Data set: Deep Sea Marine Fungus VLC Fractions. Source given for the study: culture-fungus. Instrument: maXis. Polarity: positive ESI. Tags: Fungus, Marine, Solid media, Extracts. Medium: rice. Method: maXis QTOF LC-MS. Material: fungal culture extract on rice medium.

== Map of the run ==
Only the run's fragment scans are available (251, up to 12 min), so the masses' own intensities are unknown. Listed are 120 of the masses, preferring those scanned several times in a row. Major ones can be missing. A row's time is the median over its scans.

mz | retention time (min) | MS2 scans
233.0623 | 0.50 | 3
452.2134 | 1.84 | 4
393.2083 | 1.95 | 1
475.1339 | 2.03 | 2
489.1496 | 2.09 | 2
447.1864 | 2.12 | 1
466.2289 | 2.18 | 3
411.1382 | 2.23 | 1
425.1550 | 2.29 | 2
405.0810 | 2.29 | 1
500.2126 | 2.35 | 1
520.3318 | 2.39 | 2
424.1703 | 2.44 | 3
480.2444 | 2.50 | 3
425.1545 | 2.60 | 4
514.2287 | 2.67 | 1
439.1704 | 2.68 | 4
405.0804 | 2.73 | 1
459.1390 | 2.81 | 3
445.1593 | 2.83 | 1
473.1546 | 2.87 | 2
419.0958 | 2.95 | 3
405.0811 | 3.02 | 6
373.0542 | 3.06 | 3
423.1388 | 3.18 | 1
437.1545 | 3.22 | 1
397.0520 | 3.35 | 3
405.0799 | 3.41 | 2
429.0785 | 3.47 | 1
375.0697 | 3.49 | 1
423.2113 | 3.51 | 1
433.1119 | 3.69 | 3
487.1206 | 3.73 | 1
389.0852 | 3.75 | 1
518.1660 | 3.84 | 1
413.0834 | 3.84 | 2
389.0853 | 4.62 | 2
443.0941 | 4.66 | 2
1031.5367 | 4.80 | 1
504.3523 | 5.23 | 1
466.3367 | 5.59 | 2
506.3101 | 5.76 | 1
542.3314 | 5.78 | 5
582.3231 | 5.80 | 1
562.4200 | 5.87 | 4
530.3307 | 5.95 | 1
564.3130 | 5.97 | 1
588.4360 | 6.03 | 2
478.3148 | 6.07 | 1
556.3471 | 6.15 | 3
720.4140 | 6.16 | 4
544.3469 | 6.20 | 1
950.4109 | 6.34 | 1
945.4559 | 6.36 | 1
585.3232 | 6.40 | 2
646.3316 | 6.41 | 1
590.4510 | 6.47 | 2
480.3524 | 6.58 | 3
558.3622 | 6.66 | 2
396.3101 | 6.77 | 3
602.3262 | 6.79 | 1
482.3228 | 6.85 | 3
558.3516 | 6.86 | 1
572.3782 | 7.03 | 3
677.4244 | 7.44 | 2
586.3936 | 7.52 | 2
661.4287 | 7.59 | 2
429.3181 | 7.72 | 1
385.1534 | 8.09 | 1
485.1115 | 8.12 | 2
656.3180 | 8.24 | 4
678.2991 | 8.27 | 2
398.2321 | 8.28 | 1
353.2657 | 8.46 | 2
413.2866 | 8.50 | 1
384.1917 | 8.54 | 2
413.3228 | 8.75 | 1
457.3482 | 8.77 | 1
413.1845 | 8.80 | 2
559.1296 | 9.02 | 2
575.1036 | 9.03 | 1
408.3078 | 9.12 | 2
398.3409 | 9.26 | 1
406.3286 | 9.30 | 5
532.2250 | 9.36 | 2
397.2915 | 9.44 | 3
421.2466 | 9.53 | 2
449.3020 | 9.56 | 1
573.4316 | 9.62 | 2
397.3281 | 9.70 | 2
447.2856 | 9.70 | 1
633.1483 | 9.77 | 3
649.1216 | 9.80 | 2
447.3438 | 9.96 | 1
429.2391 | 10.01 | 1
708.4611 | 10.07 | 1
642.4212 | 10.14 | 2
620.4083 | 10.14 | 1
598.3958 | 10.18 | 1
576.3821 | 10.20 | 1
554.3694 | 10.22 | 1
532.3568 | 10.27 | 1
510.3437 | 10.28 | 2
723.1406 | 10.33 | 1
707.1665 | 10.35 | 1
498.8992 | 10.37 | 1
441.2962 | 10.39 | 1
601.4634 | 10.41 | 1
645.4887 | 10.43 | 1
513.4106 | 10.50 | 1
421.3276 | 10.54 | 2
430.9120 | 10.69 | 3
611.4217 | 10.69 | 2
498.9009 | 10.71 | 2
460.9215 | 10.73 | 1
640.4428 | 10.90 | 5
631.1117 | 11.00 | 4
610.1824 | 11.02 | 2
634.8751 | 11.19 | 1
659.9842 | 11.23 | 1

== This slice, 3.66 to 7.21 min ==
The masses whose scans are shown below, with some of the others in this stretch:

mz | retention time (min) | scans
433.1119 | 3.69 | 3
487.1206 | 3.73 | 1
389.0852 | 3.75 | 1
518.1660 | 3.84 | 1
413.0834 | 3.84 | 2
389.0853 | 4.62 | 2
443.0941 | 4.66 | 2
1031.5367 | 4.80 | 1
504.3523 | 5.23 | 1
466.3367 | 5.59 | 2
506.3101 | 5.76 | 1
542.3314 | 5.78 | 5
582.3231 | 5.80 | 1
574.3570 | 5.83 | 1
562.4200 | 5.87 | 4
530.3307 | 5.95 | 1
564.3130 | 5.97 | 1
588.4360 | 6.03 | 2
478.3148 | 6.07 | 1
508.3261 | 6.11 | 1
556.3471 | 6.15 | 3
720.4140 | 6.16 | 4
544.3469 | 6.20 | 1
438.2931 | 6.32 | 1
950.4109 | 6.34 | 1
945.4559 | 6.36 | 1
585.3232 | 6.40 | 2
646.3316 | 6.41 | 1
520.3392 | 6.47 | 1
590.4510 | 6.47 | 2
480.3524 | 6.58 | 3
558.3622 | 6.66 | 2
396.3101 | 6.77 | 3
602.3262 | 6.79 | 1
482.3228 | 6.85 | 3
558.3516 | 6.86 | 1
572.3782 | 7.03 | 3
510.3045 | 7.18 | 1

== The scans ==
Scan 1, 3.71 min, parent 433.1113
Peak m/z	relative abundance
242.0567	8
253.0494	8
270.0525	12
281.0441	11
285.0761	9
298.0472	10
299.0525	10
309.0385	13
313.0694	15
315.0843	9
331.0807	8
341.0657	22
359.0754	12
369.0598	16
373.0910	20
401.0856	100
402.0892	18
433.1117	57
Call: The ion is C21H21O10+.
Annotated peaks: 253.0494 = C15H9O4+; 281.0441 = C16H9O5+; 313.0694 = C17H13O6+; 315.0843 = C17H15O6+; 331.0807 = C17H15O7+; 359.0754 = C18H15O8+ (C3H6O2 lost); 369.0598 = C19H13O8+; 373.0910 = C19H17O8+ (C2H4O2 lost); 401.0856 = C20H17O9+ (CH4O lost); 433.1117 = C21H21O10+ precursor

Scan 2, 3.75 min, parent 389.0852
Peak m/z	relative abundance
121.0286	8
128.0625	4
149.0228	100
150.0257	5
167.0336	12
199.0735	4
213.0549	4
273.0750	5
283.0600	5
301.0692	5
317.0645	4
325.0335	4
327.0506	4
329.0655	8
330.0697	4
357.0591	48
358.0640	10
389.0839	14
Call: C19H17O9+; most likely C19H16O9 as [M+H]+. No structure assigned.
Annotated peaks: 121.0286 = C7H5O2+; 149.0228 = C8H5O3+; 167.0336 = C8H7O4+; 273.0750 = C15H13O5+; 283.0600 = C16H11O5+; 301.0692 = C16H13O6+ (C3H4O3 lost); 325.0335 = C17H9O7+; 329.0655 = C17H13O7+ (C2H4O2 lost); 357.0591 = C18H13O8+ (CH4O lost); 389.0839 = C19H17O9+ precursor

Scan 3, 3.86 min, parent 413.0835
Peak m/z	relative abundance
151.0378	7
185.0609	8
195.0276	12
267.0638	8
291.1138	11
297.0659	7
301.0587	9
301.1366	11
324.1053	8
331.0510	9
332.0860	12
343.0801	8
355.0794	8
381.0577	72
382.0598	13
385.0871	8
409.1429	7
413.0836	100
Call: Tentative composition C19H18NaO9+.
Annotated peaks: 151.0378 = C8H7O3+; 195.0276 = C9H7O5+; 267.0638 = C16H11O4+; 343.0801 = C18H15O7+ (CH3NaO2 lost); 355.0794 = C19H15O7+; 381.0577 = C18H14NaO8+ (CH4O lost); 385.0871 = C18H18NaO8+ (CO lost); 413.0836 = C19H18NaO9+ precursor

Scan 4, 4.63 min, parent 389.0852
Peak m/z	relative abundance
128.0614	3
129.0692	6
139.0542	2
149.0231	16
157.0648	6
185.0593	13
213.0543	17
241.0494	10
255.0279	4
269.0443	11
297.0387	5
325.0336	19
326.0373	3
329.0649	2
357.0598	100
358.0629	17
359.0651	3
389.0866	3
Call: C19H17O9+; most likely C19H16O9 as [M+H]+. No structure assigned.
Annotated peaks: 129.0692 = C10H9+; 149.0231 = C8H5O3+; 157.0648 = C11H9O+; 185.0593 = C12H9O2+; 213.0543 = C13H9O3+; 241.0494 = C14H9O4+; 269.0443 = C15H9O5+; 297.0387 = C16H9O6+ (C3H8O3 lost); 325.0336 = C17H9O7+; 357.0598 = C18H13O8+ (CH4O lost); 389.0866 = C19H17O9+ precursor

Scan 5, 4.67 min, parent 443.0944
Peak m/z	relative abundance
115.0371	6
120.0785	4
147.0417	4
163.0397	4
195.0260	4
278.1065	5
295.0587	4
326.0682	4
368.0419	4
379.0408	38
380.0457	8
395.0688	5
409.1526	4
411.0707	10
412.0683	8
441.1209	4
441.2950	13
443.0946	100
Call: Tentative composition C20H20NaO10+. A better scan would help confirm this.

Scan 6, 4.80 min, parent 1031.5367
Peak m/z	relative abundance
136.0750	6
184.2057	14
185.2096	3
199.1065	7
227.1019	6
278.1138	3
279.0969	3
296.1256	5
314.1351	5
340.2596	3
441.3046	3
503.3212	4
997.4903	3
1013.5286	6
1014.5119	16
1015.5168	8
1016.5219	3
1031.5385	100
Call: C48H75N10O15+; most likely C48H74N10O15 as [M+H]+. No structure assigned. Class: Carboxylic acids and derivatives.
Annotated peaks: 136.0750 = C8H10NO+; 184.2057 = C12H26N+; 199.1065 = C9H15N2O3+; 227.1019 = C10H15N2O4+; 278.1138 = C14H12N7+; 296.1256 = C16H16N4O2+•; 314.1351 = C14H16N7O2+; 1013.5286 = C48H73N10O14+ (H2O lost); 1014.5119 = C48H72N9O15+ (NH3 lost); 1015.5168 = C48H73N9O15+•; 1031.5385 = C48H75N10O15+ precursor

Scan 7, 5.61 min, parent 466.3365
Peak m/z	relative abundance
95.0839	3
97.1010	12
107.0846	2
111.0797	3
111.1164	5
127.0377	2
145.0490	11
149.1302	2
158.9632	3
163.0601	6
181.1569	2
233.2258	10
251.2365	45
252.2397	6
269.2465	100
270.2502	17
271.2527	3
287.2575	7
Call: C23H48NO8+; most likely C23H44O8 as [M+NH4]+. No structure assigned.
Annotated peaks: 97.1010 = C7H13+; 111.1164 = C8H15+; 145.0490 = C6H9O4+; 163.0601 = C6H11O5+; 233.2258 = C17H29+; 251.2365 = C17H31O+; 269.2465 = C17H33O2+; 287.2575 = C17H35O3+

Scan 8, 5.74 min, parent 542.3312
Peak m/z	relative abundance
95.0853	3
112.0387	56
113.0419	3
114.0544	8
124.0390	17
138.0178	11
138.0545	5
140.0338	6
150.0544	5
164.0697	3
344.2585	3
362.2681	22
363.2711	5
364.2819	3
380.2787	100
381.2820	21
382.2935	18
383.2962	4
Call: C28H48NO9+; most likely C28H47NO9 as [M+H]+. No structure assigned.
Annotated peaks: 112.0387 = C5H6NO2+; 114.0544 = C5H8NO2+; 124.0390 = C6H6NO2+; 138.0178 = C6H4NO3+; 138.0545 = C7H8NO2+; 140.0338 = C6H6NO3+; 150.0544 = C8H8NO2+; 362.2681 = C22H36NO3+; 380.2787 = C22H38NO4+; 382.2935 = C22H40NO4+

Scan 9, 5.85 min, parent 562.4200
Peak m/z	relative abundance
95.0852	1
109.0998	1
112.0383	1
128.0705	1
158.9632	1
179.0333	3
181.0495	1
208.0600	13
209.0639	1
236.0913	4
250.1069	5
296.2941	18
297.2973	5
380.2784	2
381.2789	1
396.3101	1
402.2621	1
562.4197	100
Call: By mass alone: 128.0705 C6H10NO2+, 95.0852 C7H11+. No formula scored well. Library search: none.

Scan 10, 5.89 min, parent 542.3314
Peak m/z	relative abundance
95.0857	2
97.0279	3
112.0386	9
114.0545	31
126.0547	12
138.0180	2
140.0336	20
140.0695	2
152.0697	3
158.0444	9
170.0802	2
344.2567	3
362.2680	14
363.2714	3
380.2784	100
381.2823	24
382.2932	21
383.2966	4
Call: Tentative composition C28H48NO9+. This ion alone may not settle the call.
Annotated peaks: 112.0386 = C5H6NO2+; 114.0545 = C5H8NO2+; 126.0547 = C6H8NO2+; 140.0336 = C6H6NO3+; 158.0444 = C6H8NO4+; 362.2680 = C22H36NO3+; 380.2784 = C22H38NO4+; 382.2932 = C22H40NO4+

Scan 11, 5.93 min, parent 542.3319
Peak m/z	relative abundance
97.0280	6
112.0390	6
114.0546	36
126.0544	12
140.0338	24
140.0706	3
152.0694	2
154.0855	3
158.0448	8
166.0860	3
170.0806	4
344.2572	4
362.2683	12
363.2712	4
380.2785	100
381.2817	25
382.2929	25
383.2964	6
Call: Mass differences fit C6H10O5 to 380.2785, C6H12O6 to 362.2683. By mass alone: 140.0338 C6H6NO3+, 126.0544 C6H8NO2+, 114.0546 C5H8NO2+, 112.0390 C5H6NO2+, 97.0280 C5H5O2+. No formula scored well. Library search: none.

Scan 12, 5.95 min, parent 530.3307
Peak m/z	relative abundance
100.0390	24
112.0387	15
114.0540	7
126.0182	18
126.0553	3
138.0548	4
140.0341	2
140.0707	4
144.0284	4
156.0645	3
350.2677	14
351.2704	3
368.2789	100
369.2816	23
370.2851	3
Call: C27H48NO9+; most likely C27H47NO9 as [M+H]+. No structure assigned. Class: Fatty Acyls.
Candidates for C27H47NO9 [M+H]+, with the chance of each: 14% CC(CCCCCCCCCCCCOC1OC(CO)C(O)C(O)C1O)C(O)=C1C(=O)C(C)N(C)C1=O (in silico); 86% not listed
Annotated peaks: 100.0390 = C4H6NO2+; 112.0387 = C5H6NO2+; 114.0540 = C5H8NO2+; 126.0182 = C5H4NO3+; 144.0284 = C5H6NO4+; 350.2677 = C21H36NO3+; 368.2789 = C21H38NO4+

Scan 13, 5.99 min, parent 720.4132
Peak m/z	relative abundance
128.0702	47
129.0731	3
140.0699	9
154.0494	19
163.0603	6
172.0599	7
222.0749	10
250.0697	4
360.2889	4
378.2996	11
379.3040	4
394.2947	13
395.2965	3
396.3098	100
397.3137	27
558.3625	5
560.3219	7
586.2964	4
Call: C35H62NO14+; most likely C35H61NO14 as [M+H]+. No structure assigned.
Annotated peaks: 128.0702 = C6H10NO2+; 140.0699 = C7H10NO2+; 154.0494 = C7H8NO3+; 163.0603 = C6H11O5+; 172.0599 = C7H10NO4+; 222.0749 = C11H12NO4+; 378.2996 = C23H40NO3+; 394.2947 = C23H40NO4+; 396.3098 = C23H42NO4+; 558.3625 = C29H52NO9+

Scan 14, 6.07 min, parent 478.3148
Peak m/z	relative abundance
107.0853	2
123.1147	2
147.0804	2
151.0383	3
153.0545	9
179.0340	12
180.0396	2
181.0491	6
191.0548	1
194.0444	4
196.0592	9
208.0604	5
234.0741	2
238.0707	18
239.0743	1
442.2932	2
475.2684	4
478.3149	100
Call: Tentative composition C27H44NO6+.
Annotated peaks: 107.0853 = C8H11+; 147.0804 = C10H11O+; 151.0383 = C8H7O3+; 153.0545 = C8H9O3+; 179.0340 = C9H7O4+; 181.0491 = C9H9O4+; 191.0548 = C7H11O6+; 194.0444 = C9H8NO4+; 196.0592 = C9H10NO4+; 208.0604 = C10H10NO4+; 238.0707 = C11H12NO5+; 442.2932 = C27H40NO4+ (2 H2O lost); 478.3149 = C27H44NO6+ precursor

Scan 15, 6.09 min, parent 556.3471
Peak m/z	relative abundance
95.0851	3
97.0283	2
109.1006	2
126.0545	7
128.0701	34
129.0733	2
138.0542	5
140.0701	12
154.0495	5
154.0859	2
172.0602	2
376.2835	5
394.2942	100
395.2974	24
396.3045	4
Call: Tentative composition C29H50NO9+.
Annotated peaks: 126.0545 = C6H8NO2+; 128.0701 = C6H10NO2+; 138.0542 = C7H8NO2+; 140.0701 = C7H10NO2+; 154.0495 = C7H8NO3+; 376.2835 = C23H38NO3+; 394.2942 = C23H40NO4+

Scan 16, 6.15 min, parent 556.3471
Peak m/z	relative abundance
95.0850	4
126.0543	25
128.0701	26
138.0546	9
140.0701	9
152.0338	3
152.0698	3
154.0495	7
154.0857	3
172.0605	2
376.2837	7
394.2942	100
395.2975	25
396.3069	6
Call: Tentative composition C29H50NO9+.
Annotated peaks: 95.0850 = C7H11+; 126.0543 = C6H8NO2+; 128.0701 = C6H10NO2+; 138.0546 = C7H8NO2+; 140.0701 = C7H10NO2+; 154.0495 = C7H8NO3+; 376.2837 = C23H38NO3+; 394.2942 = C23H40NO4+

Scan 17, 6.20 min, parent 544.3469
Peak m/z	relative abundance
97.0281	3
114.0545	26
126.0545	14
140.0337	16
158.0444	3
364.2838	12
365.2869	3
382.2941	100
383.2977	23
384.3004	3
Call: C28H50NO9+; most likely C28H49NO9 as [M+H]+. No structure assigned. Class: Fatty Acyls.
Annotated peaks: 114.0545 = C5H8NO2+; 126.0545 = C6H8NO2+; 140.0337 = C6H6NO3+; 364.2838 = C22H38NO3+; 382.2941 = C22H40NO4+

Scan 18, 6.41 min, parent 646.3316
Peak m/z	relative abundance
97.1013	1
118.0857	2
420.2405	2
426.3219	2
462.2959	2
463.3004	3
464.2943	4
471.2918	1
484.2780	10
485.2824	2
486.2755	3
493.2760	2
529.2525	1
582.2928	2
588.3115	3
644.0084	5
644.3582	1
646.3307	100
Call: Mass differences fit C6H10O5 to 484.2780. By mass alone: 118.0857 C5H12NO2+, 97.1013 C7H13+. No formula scored well. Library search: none.

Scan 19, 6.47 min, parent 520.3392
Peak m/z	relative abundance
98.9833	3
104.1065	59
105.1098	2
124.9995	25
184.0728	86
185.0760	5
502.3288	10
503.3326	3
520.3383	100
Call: [M+H]+ of LPC 18:2, C26H50NO7P (rule-based lipid annotation).
Annotated peaks: 104.1065 = C5H14NO+; 124.9995 = C2H6O4P+; 184.0728 = C5H15NO4P+; 502.3288 = C26H49NO6P+ (H2O lost); 520.3383 = C26H51NO7P+ precursor

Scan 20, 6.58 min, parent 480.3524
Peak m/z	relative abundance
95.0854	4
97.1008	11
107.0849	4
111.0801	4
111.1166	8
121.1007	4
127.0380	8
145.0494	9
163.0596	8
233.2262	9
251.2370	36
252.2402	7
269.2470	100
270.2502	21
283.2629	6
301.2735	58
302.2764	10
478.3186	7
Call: C24H50NO8+; most likely C24H46O8 as [M+NH4]+. No structure assigned.
Annotated peaks: 95.0854 = C7H11+; 97.1008 = C7H13+; 107.0849 = C8H11+; 111.1166 = C8H15+; 127.0380 = C6H7O3+; 145.0494 = C6H9O4+; 163.0596 = C6H11O5+; 233.2262 = C17H29+; 251.2370 = C17H31O+; 269.2470 = C17H33O2+; 283.2629 = C18H35O2+; 301.2735 = C18H37O3+

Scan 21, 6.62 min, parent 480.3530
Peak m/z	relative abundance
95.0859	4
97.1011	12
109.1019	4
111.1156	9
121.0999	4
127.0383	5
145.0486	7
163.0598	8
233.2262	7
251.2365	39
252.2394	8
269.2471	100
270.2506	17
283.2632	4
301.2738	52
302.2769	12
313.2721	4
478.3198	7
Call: C24H50NO8+; most likely C24H46O8 as [M+NH4]+. No structure assigned.
Annotated peaks: 95.0859 = C7H11+; 97.1011 = C7H13+; 111.1156 = C8H15+; 121.0999 = C9H13+; 127.0383 = C6H7O3+; 145.0486 = C6H9O4+; 163.0598 = C6H11O5+; 233.2262 = C17H29+; 251.2365 = C17H31O+; 269.2471 = C17H33O2+; 313.2721 = C19H37O3+

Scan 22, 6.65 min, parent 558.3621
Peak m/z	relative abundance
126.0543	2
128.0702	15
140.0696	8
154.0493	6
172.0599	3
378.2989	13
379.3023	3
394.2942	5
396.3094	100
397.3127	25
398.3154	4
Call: C29H52NO9+; most likely C29H51NO9 as [M+H]+. No structure assigned.
Annotated peaks: 128.0702 = C6H10NO2+; 140.0696 = C7H10NO2+; 154.0493 = C7H8NO3+; 378.2989 = C23H40NO3+; 394.2942 = C23H40NO4+; 396.3094 = C23H42NO4+

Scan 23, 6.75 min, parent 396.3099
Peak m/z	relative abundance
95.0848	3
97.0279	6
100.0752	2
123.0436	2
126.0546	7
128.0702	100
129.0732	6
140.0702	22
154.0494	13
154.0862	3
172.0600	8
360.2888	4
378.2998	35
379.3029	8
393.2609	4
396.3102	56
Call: The ion is C23H42NO4+.
Annotated peaks: 97.0279 = C5H5O2+; 126.0546 = C6H8NO2+; 128.0702 = C6H10NO2+; 140.0702 = C7H10NO2+; 154.0494 = C7H8NO3+; 172.0600 = C7H10NO4+; 360.2888 = C23H38NO2+ (2 H2O lost); 378.2998 = C23H40NO3+ (H2O lost); 396.3102 = C23H42NO4+ precursor

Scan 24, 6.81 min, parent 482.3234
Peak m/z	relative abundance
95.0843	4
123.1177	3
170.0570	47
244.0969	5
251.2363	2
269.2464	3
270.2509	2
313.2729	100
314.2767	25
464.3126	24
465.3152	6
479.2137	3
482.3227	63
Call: Tentatively the lipid LPE 18:0 (C23H48NO7P, [M+H]+).
Annotated peaks: 170.0570 = C4H13NO4P+; 313.2729 = C19H37O3+; 464.3126 = C23H47NO6P+ (H2O lost); 482.3227 = C23H49NO7P+ precursor

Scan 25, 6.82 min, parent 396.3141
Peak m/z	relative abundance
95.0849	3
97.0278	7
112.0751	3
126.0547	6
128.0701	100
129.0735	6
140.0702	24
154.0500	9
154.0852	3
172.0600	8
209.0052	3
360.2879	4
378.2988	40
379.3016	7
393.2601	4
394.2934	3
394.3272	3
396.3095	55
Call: By mass alone: 172.0600 C7H10NO4+, 140.0702 C7H10NO2+, 128.0701 C6H10NO2+, 126.0547 C6H8NO2+, 97.0278 C5H5O2+. No formula scored well. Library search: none.

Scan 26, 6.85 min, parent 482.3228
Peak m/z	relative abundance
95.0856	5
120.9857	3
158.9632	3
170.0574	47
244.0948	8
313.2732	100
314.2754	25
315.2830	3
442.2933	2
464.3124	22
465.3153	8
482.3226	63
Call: Tentatively the lipid LPE 18:0 (C23H48NO7P, [M+H]+).
Annotated peaks: 95.0856 = C7H11+; 170.0574 = C4H13NO4P+; 313.2732 = C19H37O3+; 464.3124 = C23H47NO6P+ (H2O lost)

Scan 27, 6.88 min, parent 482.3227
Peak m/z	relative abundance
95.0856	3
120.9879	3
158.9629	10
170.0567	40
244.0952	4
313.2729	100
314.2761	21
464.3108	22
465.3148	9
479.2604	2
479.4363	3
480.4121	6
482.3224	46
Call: Tentatively the lipid LPE 18:0 (C23H48NO7P, [M+H]+).
Annotated peaks: 170.0567 = C4H13NO4P+; 313.2729 = C19H37O3+; 464.3108 = C23H47NO6P+ (H2O lost); 482.3224 = C23H49NO7P+ precursor

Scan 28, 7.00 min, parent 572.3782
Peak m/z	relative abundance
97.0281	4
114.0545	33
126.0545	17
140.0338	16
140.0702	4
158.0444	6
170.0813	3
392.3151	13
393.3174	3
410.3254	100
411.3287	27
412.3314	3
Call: C30H54NO9+; most likely C30H53NO9 as [M+H]+. No structure assigned.
Annotated peaks: 97.0281 = C5H5O2+; 114.0545 = C5H8NO2+; 126.0545 = C6H8NO2+; 140.0338 = C6H6NO3+; 158.0444 = C6H8NO4+; 392.3151 = C24H42NO3+; 410.3254 = C24H44NO4+

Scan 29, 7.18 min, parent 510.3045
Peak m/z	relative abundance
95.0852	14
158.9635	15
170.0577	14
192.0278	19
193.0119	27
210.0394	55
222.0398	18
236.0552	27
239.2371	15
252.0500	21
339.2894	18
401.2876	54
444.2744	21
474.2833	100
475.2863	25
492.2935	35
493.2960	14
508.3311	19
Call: Tentative composition C27H44NO8+.
Annotated peaks: 95.0852 = C7H11+; 170.0577 = C8H10O4+•; 192.0278 = C9H6NO4+; 193.0119 = C9H5O5+; 210.0394 = C9H8NO5+; 222.0398 = C10H8NO5+; 236.0552 = C11H10NO5+; 252.0500 = C11H10NO6+; 401.2876 = C22H41O6+; 444.2744 = C26H38NO5+; 474.2833 = C27H40NO6+ (2 H2O lost); 492.2935 = C27H42NO7+ (H2O lost)

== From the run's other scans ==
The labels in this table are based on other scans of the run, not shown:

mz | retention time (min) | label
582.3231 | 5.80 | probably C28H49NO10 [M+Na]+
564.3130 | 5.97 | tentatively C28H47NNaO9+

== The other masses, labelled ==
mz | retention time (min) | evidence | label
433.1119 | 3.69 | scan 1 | C21H21O10+
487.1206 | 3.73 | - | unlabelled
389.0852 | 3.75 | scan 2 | probably C19H16O9 [M+H]+
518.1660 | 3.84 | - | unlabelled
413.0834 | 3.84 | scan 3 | tentatively C19H18NaO9+
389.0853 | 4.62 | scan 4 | probably C19H16O9 [M+H]+
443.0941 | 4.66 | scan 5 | tentatively C20H20NaO10+
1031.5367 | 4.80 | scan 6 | probably C48H74N10O15 [M+H]+
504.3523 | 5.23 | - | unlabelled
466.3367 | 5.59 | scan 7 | probably C23H44O8 [M+NH4]+
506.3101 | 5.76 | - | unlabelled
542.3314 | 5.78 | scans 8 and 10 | probably C28H47NO9 [M+H]+
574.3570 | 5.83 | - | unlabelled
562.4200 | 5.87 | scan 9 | unlabelled
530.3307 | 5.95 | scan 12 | probably C27H47NO9 [M+H]+
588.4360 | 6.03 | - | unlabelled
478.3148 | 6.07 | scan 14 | tentatively C27H44NO6+
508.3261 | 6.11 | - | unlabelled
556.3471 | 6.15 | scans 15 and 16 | tentatively C29H50NO9+
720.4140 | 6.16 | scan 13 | probably C35H61NO14 [M+H]+
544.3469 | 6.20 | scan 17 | probably C28H49NO9 [M+H]+
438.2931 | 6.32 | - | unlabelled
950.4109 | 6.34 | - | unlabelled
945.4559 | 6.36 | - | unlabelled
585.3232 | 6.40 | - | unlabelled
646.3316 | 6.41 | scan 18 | unlabelled
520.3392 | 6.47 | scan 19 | LPC 18:2, C26H50NO7P [M+H]+
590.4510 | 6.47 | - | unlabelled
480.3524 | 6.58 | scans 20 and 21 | probably C24H46O8 [M+NH4]+
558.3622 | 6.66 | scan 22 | probably C29H51NO9 [M+H]+
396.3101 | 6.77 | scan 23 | C23H42NO4+
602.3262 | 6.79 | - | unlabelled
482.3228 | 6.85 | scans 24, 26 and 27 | tentatively LPE 18:0, C23H48NO7P [M+H]+
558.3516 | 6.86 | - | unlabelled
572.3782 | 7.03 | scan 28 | probably C30H53NO9 [M+H]+
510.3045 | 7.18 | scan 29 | tentatively C27H44NO8+